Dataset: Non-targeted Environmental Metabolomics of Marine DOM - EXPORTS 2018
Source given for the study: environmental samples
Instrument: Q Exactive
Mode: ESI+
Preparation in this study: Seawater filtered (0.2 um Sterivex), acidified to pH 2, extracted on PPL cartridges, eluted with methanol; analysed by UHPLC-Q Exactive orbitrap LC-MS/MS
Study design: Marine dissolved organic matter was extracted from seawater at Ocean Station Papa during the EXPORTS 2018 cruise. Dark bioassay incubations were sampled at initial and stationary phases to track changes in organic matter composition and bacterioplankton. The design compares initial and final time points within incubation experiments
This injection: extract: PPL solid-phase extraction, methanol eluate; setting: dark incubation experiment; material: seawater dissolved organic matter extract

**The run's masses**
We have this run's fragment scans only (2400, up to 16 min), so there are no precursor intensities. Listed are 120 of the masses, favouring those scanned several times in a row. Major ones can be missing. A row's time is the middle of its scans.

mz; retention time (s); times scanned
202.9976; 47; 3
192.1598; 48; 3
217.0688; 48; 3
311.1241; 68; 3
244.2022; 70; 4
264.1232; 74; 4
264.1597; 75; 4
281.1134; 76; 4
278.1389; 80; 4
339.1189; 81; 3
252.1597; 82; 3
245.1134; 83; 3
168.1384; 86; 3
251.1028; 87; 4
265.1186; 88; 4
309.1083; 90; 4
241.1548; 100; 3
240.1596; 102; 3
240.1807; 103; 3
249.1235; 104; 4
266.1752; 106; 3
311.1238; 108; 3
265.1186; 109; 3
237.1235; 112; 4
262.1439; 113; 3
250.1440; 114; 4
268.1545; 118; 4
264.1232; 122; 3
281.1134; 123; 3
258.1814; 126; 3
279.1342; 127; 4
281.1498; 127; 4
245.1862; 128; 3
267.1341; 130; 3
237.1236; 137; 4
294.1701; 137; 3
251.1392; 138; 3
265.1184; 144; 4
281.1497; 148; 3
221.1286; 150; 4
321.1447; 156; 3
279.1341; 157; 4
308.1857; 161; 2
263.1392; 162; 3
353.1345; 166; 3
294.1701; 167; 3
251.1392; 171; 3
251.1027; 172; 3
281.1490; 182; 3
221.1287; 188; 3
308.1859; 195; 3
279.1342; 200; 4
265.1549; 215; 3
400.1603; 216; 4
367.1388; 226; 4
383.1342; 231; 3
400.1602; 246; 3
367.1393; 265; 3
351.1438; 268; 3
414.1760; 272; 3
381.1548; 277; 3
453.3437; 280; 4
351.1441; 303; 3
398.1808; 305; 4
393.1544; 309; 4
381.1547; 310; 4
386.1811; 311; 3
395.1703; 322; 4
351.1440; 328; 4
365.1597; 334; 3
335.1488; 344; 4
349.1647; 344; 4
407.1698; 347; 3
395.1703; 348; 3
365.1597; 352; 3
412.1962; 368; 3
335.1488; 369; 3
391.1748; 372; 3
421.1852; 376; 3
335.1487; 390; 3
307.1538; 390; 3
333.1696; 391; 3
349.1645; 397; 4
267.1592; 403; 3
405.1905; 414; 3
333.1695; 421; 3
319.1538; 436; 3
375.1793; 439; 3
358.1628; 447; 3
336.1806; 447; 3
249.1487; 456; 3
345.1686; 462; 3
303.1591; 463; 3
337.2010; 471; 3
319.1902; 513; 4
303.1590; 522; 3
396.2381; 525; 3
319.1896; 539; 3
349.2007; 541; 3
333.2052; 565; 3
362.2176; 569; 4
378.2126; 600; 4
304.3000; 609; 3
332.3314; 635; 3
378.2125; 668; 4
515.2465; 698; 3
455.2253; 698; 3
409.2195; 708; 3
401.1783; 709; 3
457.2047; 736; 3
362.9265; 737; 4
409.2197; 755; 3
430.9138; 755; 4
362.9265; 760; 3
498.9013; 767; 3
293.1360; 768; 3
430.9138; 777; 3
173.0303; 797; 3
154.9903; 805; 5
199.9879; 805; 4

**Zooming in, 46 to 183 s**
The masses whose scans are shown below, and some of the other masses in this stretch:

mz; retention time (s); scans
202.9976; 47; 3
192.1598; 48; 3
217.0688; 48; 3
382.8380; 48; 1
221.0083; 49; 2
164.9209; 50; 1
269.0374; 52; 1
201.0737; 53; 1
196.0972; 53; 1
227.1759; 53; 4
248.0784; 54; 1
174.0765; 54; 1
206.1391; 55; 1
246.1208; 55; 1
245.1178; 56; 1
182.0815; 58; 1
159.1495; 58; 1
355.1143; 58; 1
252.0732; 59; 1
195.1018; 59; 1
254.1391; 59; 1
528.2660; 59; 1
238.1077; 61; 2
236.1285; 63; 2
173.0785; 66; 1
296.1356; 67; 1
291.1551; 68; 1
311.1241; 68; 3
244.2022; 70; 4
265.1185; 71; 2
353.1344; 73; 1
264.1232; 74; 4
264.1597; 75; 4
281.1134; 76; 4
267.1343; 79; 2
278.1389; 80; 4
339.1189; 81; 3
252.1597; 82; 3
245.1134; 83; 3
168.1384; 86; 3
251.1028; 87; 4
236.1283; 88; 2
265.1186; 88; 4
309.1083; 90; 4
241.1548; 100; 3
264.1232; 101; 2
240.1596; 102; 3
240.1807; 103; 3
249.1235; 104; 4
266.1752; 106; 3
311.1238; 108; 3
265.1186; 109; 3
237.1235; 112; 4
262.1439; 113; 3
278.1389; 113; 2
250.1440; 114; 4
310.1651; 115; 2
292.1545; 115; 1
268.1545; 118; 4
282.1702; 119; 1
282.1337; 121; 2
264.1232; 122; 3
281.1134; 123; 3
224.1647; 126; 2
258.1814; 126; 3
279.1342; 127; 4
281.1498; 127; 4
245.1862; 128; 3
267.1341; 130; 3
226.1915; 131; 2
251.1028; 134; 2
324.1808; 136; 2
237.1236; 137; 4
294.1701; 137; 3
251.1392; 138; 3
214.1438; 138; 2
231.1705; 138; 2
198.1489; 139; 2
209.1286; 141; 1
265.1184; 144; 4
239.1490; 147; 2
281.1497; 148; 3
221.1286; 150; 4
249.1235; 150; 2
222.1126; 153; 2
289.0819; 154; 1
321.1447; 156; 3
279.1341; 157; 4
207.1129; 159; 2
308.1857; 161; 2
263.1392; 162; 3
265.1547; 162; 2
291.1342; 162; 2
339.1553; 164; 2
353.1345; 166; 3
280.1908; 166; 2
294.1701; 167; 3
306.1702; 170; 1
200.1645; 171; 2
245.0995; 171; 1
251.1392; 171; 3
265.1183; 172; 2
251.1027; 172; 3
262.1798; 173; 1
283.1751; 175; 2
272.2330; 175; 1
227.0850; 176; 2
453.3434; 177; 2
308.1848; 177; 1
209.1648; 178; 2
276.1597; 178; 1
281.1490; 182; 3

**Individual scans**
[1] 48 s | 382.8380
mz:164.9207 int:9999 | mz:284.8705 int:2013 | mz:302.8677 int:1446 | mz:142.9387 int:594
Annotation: Likely inorganic or metal-containing ion. Confidence 0.80.

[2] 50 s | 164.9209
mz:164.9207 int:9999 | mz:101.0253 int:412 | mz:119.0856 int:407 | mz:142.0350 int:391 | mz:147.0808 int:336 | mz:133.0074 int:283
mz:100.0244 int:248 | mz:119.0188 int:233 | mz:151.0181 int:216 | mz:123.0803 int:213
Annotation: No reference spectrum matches. Formula: undetermined.

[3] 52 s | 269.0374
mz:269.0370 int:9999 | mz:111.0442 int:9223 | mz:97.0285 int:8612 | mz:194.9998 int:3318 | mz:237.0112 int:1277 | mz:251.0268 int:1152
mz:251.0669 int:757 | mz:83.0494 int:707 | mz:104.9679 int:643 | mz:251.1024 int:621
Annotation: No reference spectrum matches. Formula: undetermined. Mass differences fit H2O to 251.0268, CH4O to 237.0112.

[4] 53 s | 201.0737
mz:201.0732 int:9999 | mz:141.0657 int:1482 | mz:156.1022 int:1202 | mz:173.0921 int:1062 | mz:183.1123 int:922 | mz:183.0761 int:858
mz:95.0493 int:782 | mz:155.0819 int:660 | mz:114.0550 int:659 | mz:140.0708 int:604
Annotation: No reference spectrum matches. Formula: undetermined. By mass alone: 155.0819 C7H11N2O2+, 141.0657 C6H9N2O2+.

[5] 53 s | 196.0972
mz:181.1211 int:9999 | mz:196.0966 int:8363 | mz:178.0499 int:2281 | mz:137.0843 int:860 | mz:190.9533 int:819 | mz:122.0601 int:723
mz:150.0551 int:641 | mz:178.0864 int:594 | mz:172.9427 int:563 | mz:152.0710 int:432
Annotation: Composition C10H14NO3+; not identified further.

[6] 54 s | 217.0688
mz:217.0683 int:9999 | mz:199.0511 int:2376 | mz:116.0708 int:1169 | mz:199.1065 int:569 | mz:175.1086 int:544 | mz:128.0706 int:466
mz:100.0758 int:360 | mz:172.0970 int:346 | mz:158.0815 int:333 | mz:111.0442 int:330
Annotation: Tentative composition C7H14NaO6+. The call may need more than this one scan.

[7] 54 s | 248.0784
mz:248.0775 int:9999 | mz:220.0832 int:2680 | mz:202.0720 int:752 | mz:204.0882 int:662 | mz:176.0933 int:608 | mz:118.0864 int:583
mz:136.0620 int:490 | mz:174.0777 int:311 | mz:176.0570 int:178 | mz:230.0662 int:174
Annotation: [M+H-H2O]+ of C10H11N5O4; best candidate, uncertain: 2-(7H-purin-6-ylamino)pentanedioic acid, O=C(O)CCC(Nc1ncnc2nc[nH]c12)C(=O)O. Confidence 0.52.
Fragment ions: 248.0775: C10H10N5O3+ precursor; 220.0832: C9H10N5O2+ (CO lost); 204.0882: C9H10N5O+ (CO2 lost); 202.0720: C9H8N5O+ (CH2O2 lost); 176.0933: C8H10N5+ (C2O3 lost); 176.0570: C7H6N5O+ (C3H4O2 lost); 174.0777: C8H8N5+ (C2H2O3 lost); 136.0620: C5H6N5+ (C5H4O3 lost)
Possible structures for C10H11N5O4 [M+H-H2O]+ (probability): 2-(7H-purin-6-ylamino)pentanedioic acid, O=C(O)CCC(Nc1ncnc2nc[nH]c12)C(=O)O: 52%; other: 48%

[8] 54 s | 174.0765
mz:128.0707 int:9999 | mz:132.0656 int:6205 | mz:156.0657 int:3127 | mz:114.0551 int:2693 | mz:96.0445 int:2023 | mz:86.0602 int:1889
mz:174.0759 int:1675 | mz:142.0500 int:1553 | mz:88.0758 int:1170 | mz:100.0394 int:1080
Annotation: Ion C7H12NO4+, likely [M+H]+ of C7H11NO4; structure open. Confidence 0.99.
Fragment ions: 174.0759: C7H12NO4+ precursor; 156.0657: C7H10NO3+ (H2O lost); 142.0500: C6H8NO3+ (CH4O lost); 132.0656: C5H10NO3+ (C2H2O lost); 128.0707: C6H10NO2+ (CH2O2 lost); 114.0551: C5H8NO2+ (C2H4O2 lost); 100.0394: C4H6NO2+ (C3H6O2 lost); 96.0445: C5H6NO+ (C2H6O3 lost); 88.0758: C4H10NO+ (C3H2O3 lost); 86.0602: C4H8NO+ (C3H4O3 lost)

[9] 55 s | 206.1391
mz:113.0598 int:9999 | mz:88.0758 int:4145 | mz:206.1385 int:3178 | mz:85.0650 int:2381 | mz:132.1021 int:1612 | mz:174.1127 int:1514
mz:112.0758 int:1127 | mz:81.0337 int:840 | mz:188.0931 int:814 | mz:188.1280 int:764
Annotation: Composition C9H20NO4+; not identified further. Confidence 1.00.
Fragment ions: 206.1385: C9H20NO4+ precursor; 188.1280: C9H18NO3+ (H2O lost); 174.1127: C8H16NO3+ (CH4O lost); 132.1021: C6H14NO2+ (C3H6O2 lost); 113.0598: C6H9O2+; 112.0758: C6H10NO+; 88.0758: C4H10NO+ (C5H10O3 lost); 85.0650: C5H9O+ (C4H11NO3 lost); 81.0337: C5H5O+

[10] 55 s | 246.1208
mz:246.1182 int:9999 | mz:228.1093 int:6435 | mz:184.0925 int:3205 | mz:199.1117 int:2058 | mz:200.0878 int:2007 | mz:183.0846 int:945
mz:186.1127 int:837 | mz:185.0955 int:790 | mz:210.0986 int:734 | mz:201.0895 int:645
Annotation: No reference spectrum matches. Formula: undetermined. Mass differences fit H2O to 228.1093, 2 H2O to 210.0986.

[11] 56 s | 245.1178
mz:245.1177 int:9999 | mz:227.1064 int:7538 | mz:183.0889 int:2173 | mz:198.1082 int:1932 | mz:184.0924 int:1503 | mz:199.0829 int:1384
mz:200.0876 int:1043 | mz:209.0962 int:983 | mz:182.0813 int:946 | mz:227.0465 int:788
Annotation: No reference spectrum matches. Tentative formulas, best first: C15H17O3+, score 0.67. The first would be C15H16O3 as [M+H]+. If C15H17O3+: assigned ions: 227.1064 C15H15O2+, 209.0962 C15H13O+. Mass differences fit H2O to 227.1064, 2 H2O to 209.0962.

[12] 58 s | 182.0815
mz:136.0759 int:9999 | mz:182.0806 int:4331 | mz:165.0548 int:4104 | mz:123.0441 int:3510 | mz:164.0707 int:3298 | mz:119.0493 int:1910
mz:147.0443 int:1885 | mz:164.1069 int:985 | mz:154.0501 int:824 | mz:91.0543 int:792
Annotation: Composition C9H12NO3+; not identified further. Confidence 1.00.
Fragment ions: 182.0806: C9H12NO3+ precursor; 165.0548: C9H9O3+ (NH3 lost); 164.0707: C9H10NO2+ (H2O lost); 154.0501: C7H8NO3+ (C2H4 lost); 147.0443: C9H7O2+ (H2O + NH3 lost); 136.0759: C8H10NO+ (CH2O2 lost); 123.0441: C7H7O2+ (C2H5NO lost); 119.0493: C8H7O+ (CH5NO2 lost); 91.0543: C7H7+ (C2H5NO3 lost)

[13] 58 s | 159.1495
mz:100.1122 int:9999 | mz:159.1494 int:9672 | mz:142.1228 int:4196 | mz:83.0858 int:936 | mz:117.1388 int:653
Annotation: [M+H]+ of C8H18N2O, probably N-(6-aminohexyl)acetamide, CC(=O)NCCCCCCN. Confidence 0.74.
Fragment ions: 159.1494: C8H19N2O+ precursor; 142.1228: C8H16NO+ (NH3 lost); 117.1388: C6H17N2+ (C2H2O lost); 100.1122: C6H14N+ (piece *CCCCCCN); 83.0858: C6H11+ (C2H8N2O lost)
Possible structures for C8H18N2O [M+H]+ (probability): N-(6-aminohexyl)acetamide, CC(=O)NCCCCCCN: 74%; other: 26%

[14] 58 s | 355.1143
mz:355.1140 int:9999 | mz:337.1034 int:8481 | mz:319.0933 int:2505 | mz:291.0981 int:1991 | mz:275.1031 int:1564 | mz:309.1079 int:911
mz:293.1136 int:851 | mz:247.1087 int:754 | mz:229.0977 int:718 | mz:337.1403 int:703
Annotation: Ion C15H19N2O8+, likely [M+H]+ of C15H18N2O8; structure open. Confidence 0.88.
Fragment ions: 355.1140: C15H19N2O8+ precursor; 337.1034: C15H17N2O7+ (H2O lost); 319.0933: C15H15N2O6+ (2 H2O lost); 309.1079: C14H17N2O6+ (CH2O2 lost); 293.1136: C14H17N2O5+ (CH2O3 lost); 291.0981: C14H15N2O5+ (CH2O2 + H2O lost); 275.1031: C14H15N2O4+ (CH4O4 lost); 247.1087: C13H15N2O3+ (C2H4O5 lost); 229.0977: C13H13N2O2+ (C2H6O6 lost)
Possible structures for C15H18N2O8 [M+H]+ (probability): O=C(O)CCCC(NC=CC1=CC(C(=O)O)=NC(C(=O)O)C1)C(=O)O (in silico): 8%; Nc1c(CC(=O)O)c(N)c(CC(=O)O)c(CC(=O)O)c1CCC(=O)O: 4%; Nc1c(CCC(=O)O)c(CC(=O)O)c(N)c(CC(=O)O)c1CC(=O)O: 3%; other: 85%

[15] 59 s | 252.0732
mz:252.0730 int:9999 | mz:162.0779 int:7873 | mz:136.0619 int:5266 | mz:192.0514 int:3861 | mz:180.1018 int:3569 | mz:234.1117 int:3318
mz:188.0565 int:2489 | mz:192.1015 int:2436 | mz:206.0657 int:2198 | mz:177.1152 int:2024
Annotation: Tentative composition C9H10N5O4+. A better scan would help confirm this.

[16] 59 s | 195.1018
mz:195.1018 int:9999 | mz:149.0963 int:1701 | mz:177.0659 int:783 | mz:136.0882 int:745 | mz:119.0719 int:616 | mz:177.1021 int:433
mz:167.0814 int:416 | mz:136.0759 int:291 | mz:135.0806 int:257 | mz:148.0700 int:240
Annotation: Composition C11H15O3+; not identified further.

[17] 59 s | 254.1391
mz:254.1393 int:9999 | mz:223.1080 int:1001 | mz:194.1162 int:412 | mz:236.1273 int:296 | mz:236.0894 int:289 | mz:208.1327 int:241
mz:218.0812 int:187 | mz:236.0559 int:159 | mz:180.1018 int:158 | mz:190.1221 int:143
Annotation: Composition C13H20NO4+; not identified further. This ion alone may not settle the call.

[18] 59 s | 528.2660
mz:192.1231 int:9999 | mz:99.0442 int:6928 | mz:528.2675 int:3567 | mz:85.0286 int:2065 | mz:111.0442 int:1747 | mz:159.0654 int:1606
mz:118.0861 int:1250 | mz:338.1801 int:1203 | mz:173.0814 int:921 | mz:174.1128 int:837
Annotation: Ion C22H42NO13+, likely [M+H]+ of C22H41NO13; structure open. Confidence 0.94.
Fragment ions: 528.2675: C22H42NO13+ precursor; 338.1801: C14H28NO8+ (C8H14O5 lost); 192.1231: C8H18NO4+; 174.1128: C8H16NO3+; 173.0814: C8H13O4+; 159.0654: C7H11O4+; 118.0861: C5H12NO2+; 111.0442: C6H7O2+; 99.0442: C5H7O2+; 85.0286: C4H5O2+

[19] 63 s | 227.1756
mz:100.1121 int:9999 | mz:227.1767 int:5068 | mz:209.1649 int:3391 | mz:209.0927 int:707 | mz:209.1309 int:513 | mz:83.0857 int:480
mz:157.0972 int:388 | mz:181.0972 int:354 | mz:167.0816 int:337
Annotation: Composition C12H23N2O2+; not identified further. Confidence 1.00.
Fragment ions: 227.1767: C12H23N2O2+ precursor; 209.1649: C12H21N2O+ (H2O lost); 100.1121: C6H14N+ (C6H9NO2 lost); 83.0857: C6H11+ (C6H12N2O2 lost)

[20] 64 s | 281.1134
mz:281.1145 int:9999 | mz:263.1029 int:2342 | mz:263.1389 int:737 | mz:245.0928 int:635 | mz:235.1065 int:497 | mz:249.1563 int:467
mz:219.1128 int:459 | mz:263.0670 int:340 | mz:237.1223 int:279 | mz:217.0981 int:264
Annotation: Composition C13H17N2O5+; not identified further. Confidence 1.00.
Fragment ions: 281.1145: C13H17N2O5+ precursor; 263.1029: C13H15N2O4+ (H2O lost); 245.0928: C13H13N2O3+ (2 H2O lost); 219.1128: C12H15N2O2+ (CH2O3 lost); 217.0981: C12H13N2O2+ (CH2O2 + H2O lost)

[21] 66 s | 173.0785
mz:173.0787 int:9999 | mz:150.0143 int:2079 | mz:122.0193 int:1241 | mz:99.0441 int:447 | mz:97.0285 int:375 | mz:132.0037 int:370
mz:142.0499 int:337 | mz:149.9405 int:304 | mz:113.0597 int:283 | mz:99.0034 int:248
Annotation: Tentative composition C6H14NaO4+.

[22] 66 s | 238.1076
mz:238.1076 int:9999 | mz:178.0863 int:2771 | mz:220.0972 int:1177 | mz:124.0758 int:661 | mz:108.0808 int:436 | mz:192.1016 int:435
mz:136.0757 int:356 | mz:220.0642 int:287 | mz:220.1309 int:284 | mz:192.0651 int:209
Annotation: Ion C12H16NO4+, likely [M+H]+ of C12H15NO4; structure open. Confidence 0.71.
Fragment ions: 238.1076: C12H16NO4+ precursor; 220.0972: C12H14NO3+ (H2O lost); 192.1016: C11H14NO2+ (CH2O2 lost); 192.0651: C10H10NO3+ (C2H6O lost); 178.0863: C10H12NO2+ (C2H4O2 lost); 136.0757: C8H10NO+ (C4H6O3 lost); 124.0758: C7H10NO+ (C5H6O3 lost); 108.0808: C7H10N+ (C5H6O4 lost)

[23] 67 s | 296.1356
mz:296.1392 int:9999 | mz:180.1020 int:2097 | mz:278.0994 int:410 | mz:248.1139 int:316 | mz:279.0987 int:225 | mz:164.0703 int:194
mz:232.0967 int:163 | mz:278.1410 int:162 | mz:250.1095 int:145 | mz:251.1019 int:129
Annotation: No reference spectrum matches. Formula: undetermined.

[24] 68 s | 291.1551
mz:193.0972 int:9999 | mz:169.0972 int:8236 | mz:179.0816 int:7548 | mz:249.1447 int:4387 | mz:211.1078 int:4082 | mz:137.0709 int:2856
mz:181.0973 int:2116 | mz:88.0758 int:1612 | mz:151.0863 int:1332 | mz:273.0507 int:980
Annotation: Ion C12H23N2O6+, likely [M+H]+ of C12H22N2O6; structure open. Confidence 0.96.
Fragment ions: 249.1447: C10H21N2O5+ (C2H2O lost); 211.1078: C10H15N2O3+; 193.0972: C10H13N2O2+; 181.0973: C9H13N2O2+; 179.0816: C9H11N2O2+; 169.0972: C8H13N2O2+ (C4H10O4 lost); 151.0863: C8H11N2O+; 137.0709: C7H9N2O+; 88.0758: C4H10NO+

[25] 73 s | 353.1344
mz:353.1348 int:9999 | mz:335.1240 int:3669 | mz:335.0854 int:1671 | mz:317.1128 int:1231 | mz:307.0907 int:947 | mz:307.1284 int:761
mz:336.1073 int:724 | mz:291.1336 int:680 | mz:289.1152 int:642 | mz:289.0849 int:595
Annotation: Tentative composition C16H21N2O7+. Confidence 0.85.
Fragment ions: 353.1348: C16H21N2O7+ precursor; 336.1073: C16H18NO7+ (NH3 lost); 335.1240: C16H19N2O6+ (H2O lost); 317.1128: C16H17N2O5+ (2 H2O lost); 307.1284: C15H19N2O5+ (CH2O2 lost); 291.1336: C15H19N2O4+ (CH2O3 lost); 289.1152: C12H19NO7+•

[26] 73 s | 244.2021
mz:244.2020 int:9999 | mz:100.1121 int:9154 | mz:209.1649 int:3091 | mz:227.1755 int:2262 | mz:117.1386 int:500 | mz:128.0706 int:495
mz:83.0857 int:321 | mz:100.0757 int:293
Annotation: [M+H]+ of C12H25N3O2; best candidate, uncertain: N'-(6-aminohexyl)hexanediamide, NCCCCCCNC(=O)CCCCC(N)=O. Confidence 0.52.
Fragment ions: 244.2020: C12H26N3O2+ precursor; 227.1755: C12H23N2O2+ (NH3 lost); 209.1649: C12H21N2O+ (H2O + NH3 lost); 128.0706: C6H10NO2+ (C6H16N2 lost); 117.1386: C6H17N2+ (C6H9NO2 lost); 100.1121: C6H14N+ (C6H12N2O2 lost)
Possible structures for C12H25N3O2 [M+H]+ (probability): N'-(6-aminohexyl)hexanediamide, NCCCCCCNC(=O)CCCCC(N)=O: 52%; other: 48%

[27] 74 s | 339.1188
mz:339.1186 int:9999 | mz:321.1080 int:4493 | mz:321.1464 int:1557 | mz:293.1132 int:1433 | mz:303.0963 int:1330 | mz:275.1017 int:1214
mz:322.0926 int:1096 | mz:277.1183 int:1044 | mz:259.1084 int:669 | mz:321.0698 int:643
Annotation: Ion C15H19N2O7+, likely [M+H]+ of C15H18N2O7; structure open. Confidence 0.86.
Fragment ions: 339.1186: C15H19N2O7+ precursor; 322.0926: C15H16NO7+ (NH3 lost); 321.1080: C15H17N2O6+ (H2O lost); 293.1132: C14H17N2O5+ (CH2O2 lost); 277.1183: C14H17N2O4+ (CH2O3 lost); 259.1084: C14H15N2O3+ (CH4O4 lost)

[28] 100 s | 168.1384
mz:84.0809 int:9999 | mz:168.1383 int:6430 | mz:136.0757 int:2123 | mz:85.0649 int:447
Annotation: Ion C10H18NO+, likely [M+H]+ of C10H17NO; structure open. Confidence 0.72.
Fragment ions: 168.1383: C10H18NO+ precursor; 85.0649: C5H9O+ (C5H9N lost); 84.0809: C5H10N+ (C5H8O lost)
Possible structures for C10H17NO [M+H]+ (probability): 3-methyl-N-pent-4-ynylbutanamide, C#CCCCNC(=O)CC(C)C: 5%; N-pent-4-ynylpentanamide, C#CCCCNC(=O)CCCC: 5%; other: 90%

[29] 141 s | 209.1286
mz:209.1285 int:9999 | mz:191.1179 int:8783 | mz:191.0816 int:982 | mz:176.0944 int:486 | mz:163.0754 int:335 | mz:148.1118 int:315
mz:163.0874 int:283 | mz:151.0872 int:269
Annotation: Composition C11H17N2O2+; not identified further. Confidence 0.99.
Fragment ions: 209.1285: C11H17N2O2+ precursor; 191.1179: C11H15N2O+ (H2O lost)

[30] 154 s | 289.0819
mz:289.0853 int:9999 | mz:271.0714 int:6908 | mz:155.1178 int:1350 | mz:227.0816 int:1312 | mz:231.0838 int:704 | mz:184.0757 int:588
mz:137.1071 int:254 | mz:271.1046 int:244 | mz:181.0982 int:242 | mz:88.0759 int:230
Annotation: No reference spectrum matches. Tentative formulas, best first: C14H13N2O5+, score 0.95. The first would be C14H12N2O5 as [M+H]+. If C14H13N2O5+: peaks explained: 271.0714 C14H11N2O4+, 227.0816 C13H11N2O2+, 184.0757 C12H10NO+. Mass differences fit H2O to 271.0714.

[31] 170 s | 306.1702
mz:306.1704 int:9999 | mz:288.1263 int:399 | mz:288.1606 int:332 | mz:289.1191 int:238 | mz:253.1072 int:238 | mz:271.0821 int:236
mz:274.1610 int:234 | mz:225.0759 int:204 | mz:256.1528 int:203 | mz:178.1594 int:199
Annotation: Ion C17H24NO4+, likely [M+H]+ of C17H23NO4; structure open.

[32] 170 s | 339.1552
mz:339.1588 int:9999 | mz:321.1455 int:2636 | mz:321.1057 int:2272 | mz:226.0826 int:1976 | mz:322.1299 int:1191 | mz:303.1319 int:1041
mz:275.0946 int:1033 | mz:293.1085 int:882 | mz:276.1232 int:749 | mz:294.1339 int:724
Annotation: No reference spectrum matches. Formula: undetermined. Mass differences fit NH3 to 322.1299, H2O to 321.1455, CH3NO to 294.1339.

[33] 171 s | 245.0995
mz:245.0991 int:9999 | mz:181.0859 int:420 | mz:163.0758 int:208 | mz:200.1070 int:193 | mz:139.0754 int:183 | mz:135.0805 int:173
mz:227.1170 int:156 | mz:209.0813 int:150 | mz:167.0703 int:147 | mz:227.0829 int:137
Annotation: Composition C9H18NaO6+; not identified further. This ion alone may not settle the call.

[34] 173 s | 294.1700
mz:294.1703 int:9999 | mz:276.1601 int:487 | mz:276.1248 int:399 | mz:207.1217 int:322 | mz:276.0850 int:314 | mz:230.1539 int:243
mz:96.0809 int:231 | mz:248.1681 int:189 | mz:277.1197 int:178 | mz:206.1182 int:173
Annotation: Tentative composition C16H24NO4+. Confidence 0.80.
Fragment ions: 294.1703: C16H24NO4+ precursor; 276.1601: C16H22NO3+ (H2O lost); 230.1539: C15H20NO+ (CH2O2 + H2O lost); 206.1182: C12H16NO2+ (C4H8O2 lost); 96.0809: C6H10N+ (C10H14O4 lost)

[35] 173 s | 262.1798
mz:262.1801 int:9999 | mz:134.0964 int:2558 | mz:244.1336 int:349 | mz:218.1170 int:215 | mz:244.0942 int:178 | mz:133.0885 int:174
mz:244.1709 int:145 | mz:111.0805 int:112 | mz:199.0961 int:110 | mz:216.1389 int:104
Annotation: Composition C16H24NO2+; not identified further. Confidence 0.95.
Fragment ions: 262.1801: C16H24NO2+ precursor; 218.1170: C13H16NO2+ (C3H8 lost); 216.1389: C14H18NO+ (C2H6O lost); 134.0964: C9H12N+ (C7H12O2 lost); 111.0805: C7H11O+ (C9H13NO lost)

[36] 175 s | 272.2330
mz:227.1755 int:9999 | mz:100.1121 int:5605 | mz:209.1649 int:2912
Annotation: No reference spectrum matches. Tentative formulas, best first: C14H30N3O2+, score 0.76. The first would be C14H29N3O2 as [M+H]+. If C14H30N3O2+: peaks explained: 227.1755 C12H23N2O2+, 209.1649 C12H21N2O+, 100.1121 C6H14N+. Mass differences fit C2H7N to 227.1755.

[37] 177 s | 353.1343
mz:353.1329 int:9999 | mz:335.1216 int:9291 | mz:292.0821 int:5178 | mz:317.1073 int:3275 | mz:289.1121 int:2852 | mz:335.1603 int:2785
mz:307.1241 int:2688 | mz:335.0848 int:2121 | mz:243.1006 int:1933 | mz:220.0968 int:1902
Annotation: Tentative composition C16H21N2O7+. A better scan would help confirm this. Confidence 0.89.
Fragment ions: 353.1329: C16H21N2O7+ precursor; 292.0821: C14H14NO6+ (C2H7NO lost); 220.0968: C12H14NO3+ (C4H7NO4 lost)

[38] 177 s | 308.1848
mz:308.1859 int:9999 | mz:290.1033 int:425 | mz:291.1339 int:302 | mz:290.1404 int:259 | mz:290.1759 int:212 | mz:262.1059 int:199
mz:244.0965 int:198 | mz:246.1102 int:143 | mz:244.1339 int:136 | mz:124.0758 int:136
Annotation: Tentative composition C17H26NO4+. A better scan would help confirm this.

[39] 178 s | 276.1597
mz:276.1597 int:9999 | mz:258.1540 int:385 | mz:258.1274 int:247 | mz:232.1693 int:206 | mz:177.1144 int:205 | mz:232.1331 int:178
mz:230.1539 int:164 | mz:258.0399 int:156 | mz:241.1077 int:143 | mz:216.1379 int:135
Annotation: Tentative composition C16H22NO3+. Confidence 0.81.
Fragment ions: 276.1597: C16H22NO3+ precursor; 232.1693: C15H22NO+ (CO2 lost); 232.1331: C14H18NO2+ (C2H4O lost); 230.1539: C15H20NO+ (CH2O2 lost); 216.1379: C14H18NO+ (C2H4O2 lost)
Possible structures for C16H21NO3 [M+H]+ (probability): Annotine, CC12CC34C5CCCN3CC=CC4(O)C1CC5OC2=O: 19%; O=C1CC2=C(CCCN3CCC4=CCC(O)CC423)CO1: 4%; other: 77%

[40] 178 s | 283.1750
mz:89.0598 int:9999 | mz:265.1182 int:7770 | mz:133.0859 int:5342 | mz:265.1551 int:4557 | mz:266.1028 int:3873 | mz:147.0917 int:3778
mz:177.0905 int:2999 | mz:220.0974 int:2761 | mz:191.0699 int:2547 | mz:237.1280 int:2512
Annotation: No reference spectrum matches. Formula: undetermined. By mass alone: 147.0917 C9H11N2+, 133.0859 C6H13O3+, 89.0598 C4H9O2+.

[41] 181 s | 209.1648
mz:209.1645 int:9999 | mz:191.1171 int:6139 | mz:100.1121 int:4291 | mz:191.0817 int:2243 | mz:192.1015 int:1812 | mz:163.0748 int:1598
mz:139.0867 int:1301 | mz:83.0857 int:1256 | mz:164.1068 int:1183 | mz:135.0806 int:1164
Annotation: Composition C12H21N2O+; not identified further. Confidence 0.96.
Fragment ions: 209.1645: C12H21N2O+ precursor; 164.1068: C10H14NO+ (C2H7N lost); 139.0867: C7H11N2O+ (C5H10 lost); 135.0806: C9H11O+ (C3H10N2 lost); 100.1121: C6H14N+ (C6H7NO lost); 83.0857: C6H11+ (C6H10N2O lost)

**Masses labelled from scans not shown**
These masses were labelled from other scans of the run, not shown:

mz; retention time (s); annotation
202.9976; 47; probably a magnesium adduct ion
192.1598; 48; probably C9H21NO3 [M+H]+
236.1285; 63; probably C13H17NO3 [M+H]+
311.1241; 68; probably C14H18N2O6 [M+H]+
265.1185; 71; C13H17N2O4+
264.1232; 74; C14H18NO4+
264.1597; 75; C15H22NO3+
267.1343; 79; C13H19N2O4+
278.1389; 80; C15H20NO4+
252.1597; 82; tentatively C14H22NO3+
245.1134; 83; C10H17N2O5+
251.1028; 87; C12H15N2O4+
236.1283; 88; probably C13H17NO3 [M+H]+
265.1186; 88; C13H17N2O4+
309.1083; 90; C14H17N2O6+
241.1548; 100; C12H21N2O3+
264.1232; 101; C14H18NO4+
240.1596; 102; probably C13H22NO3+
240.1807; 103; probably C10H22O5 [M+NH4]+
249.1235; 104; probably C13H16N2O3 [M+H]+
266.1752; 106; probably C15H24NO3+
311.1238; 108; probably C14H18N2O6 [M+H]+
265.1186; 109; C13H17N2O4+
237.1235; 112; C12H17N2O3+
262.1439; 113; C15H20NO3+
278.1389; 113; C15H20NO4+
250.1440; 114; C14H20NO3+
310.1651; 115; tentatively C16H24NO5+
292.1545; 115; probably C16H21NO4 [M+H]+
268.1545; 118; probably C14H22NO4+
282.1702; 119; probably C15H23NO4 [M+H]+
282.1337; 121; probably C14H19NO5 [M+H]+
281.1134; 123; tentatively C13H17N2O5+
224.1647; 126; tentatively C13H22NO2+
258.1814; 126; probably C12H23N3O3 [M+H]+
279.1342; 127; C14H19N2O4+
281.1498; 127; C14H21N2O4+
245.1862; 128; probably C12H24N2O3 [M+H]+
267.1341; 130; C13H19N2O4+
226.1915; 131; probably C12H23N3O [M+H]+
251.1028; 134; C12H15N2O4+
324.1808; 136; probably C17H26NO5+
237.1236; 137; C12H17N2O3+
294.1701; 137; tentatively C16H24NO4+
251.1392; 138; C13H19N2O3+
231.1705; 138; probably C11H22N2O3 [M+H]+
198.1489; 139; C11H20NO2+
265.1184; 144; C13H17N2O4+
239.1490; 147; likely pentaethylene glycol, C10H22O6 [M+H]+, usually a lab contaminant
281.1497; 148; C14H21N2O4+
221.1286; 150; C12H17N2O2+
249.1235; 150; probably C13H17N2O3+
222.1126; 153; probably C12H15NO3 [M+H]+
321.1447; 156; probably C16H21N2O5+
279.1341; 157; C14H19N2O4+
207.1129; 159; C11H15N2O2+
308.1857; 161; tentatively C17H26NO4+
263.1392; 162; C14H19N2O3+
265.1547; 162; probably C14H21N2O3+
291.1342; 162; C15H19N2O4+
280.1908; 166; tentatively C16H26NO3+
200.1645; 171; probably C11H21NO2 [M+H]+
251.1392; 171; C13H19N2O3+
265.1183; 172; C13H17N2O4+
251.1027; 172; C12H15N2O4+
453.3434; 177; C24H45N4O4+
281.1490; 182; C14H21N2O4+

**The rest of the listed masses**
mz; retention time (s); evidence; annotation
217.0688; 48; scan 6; tentatively C7H14NaO6+
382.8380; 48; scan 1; probably an inorganic or metal-containing ion
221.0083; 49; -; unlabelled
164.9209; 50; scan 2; unlabelled
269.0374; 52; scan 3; unlabelled
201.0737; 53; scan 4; unlabelled
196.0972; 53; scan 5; probably C10H14NO3+
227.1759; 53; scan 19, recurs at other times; C12H23N2O2+ (perhaps background, or a peak's tail)
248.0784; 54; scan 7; tentatively 2-(7H-purin-6-ylamino)pentanedioic acid, C10H11N5O4 [M+H-H2O]+
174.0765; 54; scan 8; probably C7H11NO4 [M+H]+
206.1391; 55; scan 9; C9H20NO4+
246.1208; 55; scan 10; unlabelled
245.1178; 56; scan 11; unlabelled
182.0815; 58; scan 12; C9H12NO3+
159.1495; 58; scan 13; likely N-(6-aminohexyl)acetamide, C8H18N2O [M+H]+
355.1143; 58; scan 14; probably C15H18N2O8 [M+H]+
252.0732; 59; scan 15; tentatively C9H10N5O4+
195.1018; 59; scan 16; probably C11H15O3+
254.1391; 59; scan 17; probably C13H20NO4+
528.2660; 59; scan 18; probably C22H41NO13 [M+H]+
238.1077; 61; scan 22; probably C12H15NO4 [M+H]+
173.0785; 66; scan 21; tentatively C6H14NaO4+
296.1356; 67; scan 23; unlabelled
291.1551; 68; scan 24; probably C12H22N2O6 [M+H]+
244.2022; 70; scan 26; tentatively N'-(6-aminohexyl)hexanediamide, C12H25N3O2 [M+H]+, usually a lab contaminant
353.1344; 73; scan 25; tentatively C16H21N2O7+
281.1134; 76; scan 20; C13H17N2O5+
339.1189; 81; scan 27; probably C15H18N2O7 [M+H]+
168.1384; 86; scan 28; probably C10H17NO [M+H]+
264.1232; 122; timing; probably [M+H-H2O]+ of the molecule that gives 282.1337 (C14H19NO5)
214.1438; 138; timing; probably [M+H-NH3]+ of the molecule that gives 231.1705 (C11H22N2O3)
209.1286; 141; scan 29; C11H17N2O2+
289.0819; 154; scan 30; unlabelled
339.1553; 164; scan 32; unlabelled
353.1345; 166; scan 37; tentatively C16H21N2O7+
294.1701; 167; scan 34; tentatively C16H24NO4+
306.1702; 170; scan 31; probably C17H23NO4 [M+H]+
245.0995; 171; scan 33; probably C9H18NaO6+
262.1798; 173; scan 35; C16H24NO2+
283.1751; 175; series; probably an ethoxylated polymer, one of a series 44.026 Da apart in neutral mass
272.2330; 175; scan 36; unlabelled
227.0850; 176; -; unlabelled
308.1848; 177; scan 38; tentatively C17H26NO4+
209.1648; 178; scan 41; C12H21N2O+
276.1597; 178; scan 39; tentatively C16H22NO3+

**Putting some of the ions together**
- At 121 s, 2 masses probably come from one molecule, C14H19NO5: 282.1337 [M+H]+ and 264.1232 [M+H-H2O]+.
- At 138 s, 2 masses probably come from one molecule, C11H22N2O3: 231.1705 [M+H]+ and 214.1438 [M+H-NH3]+.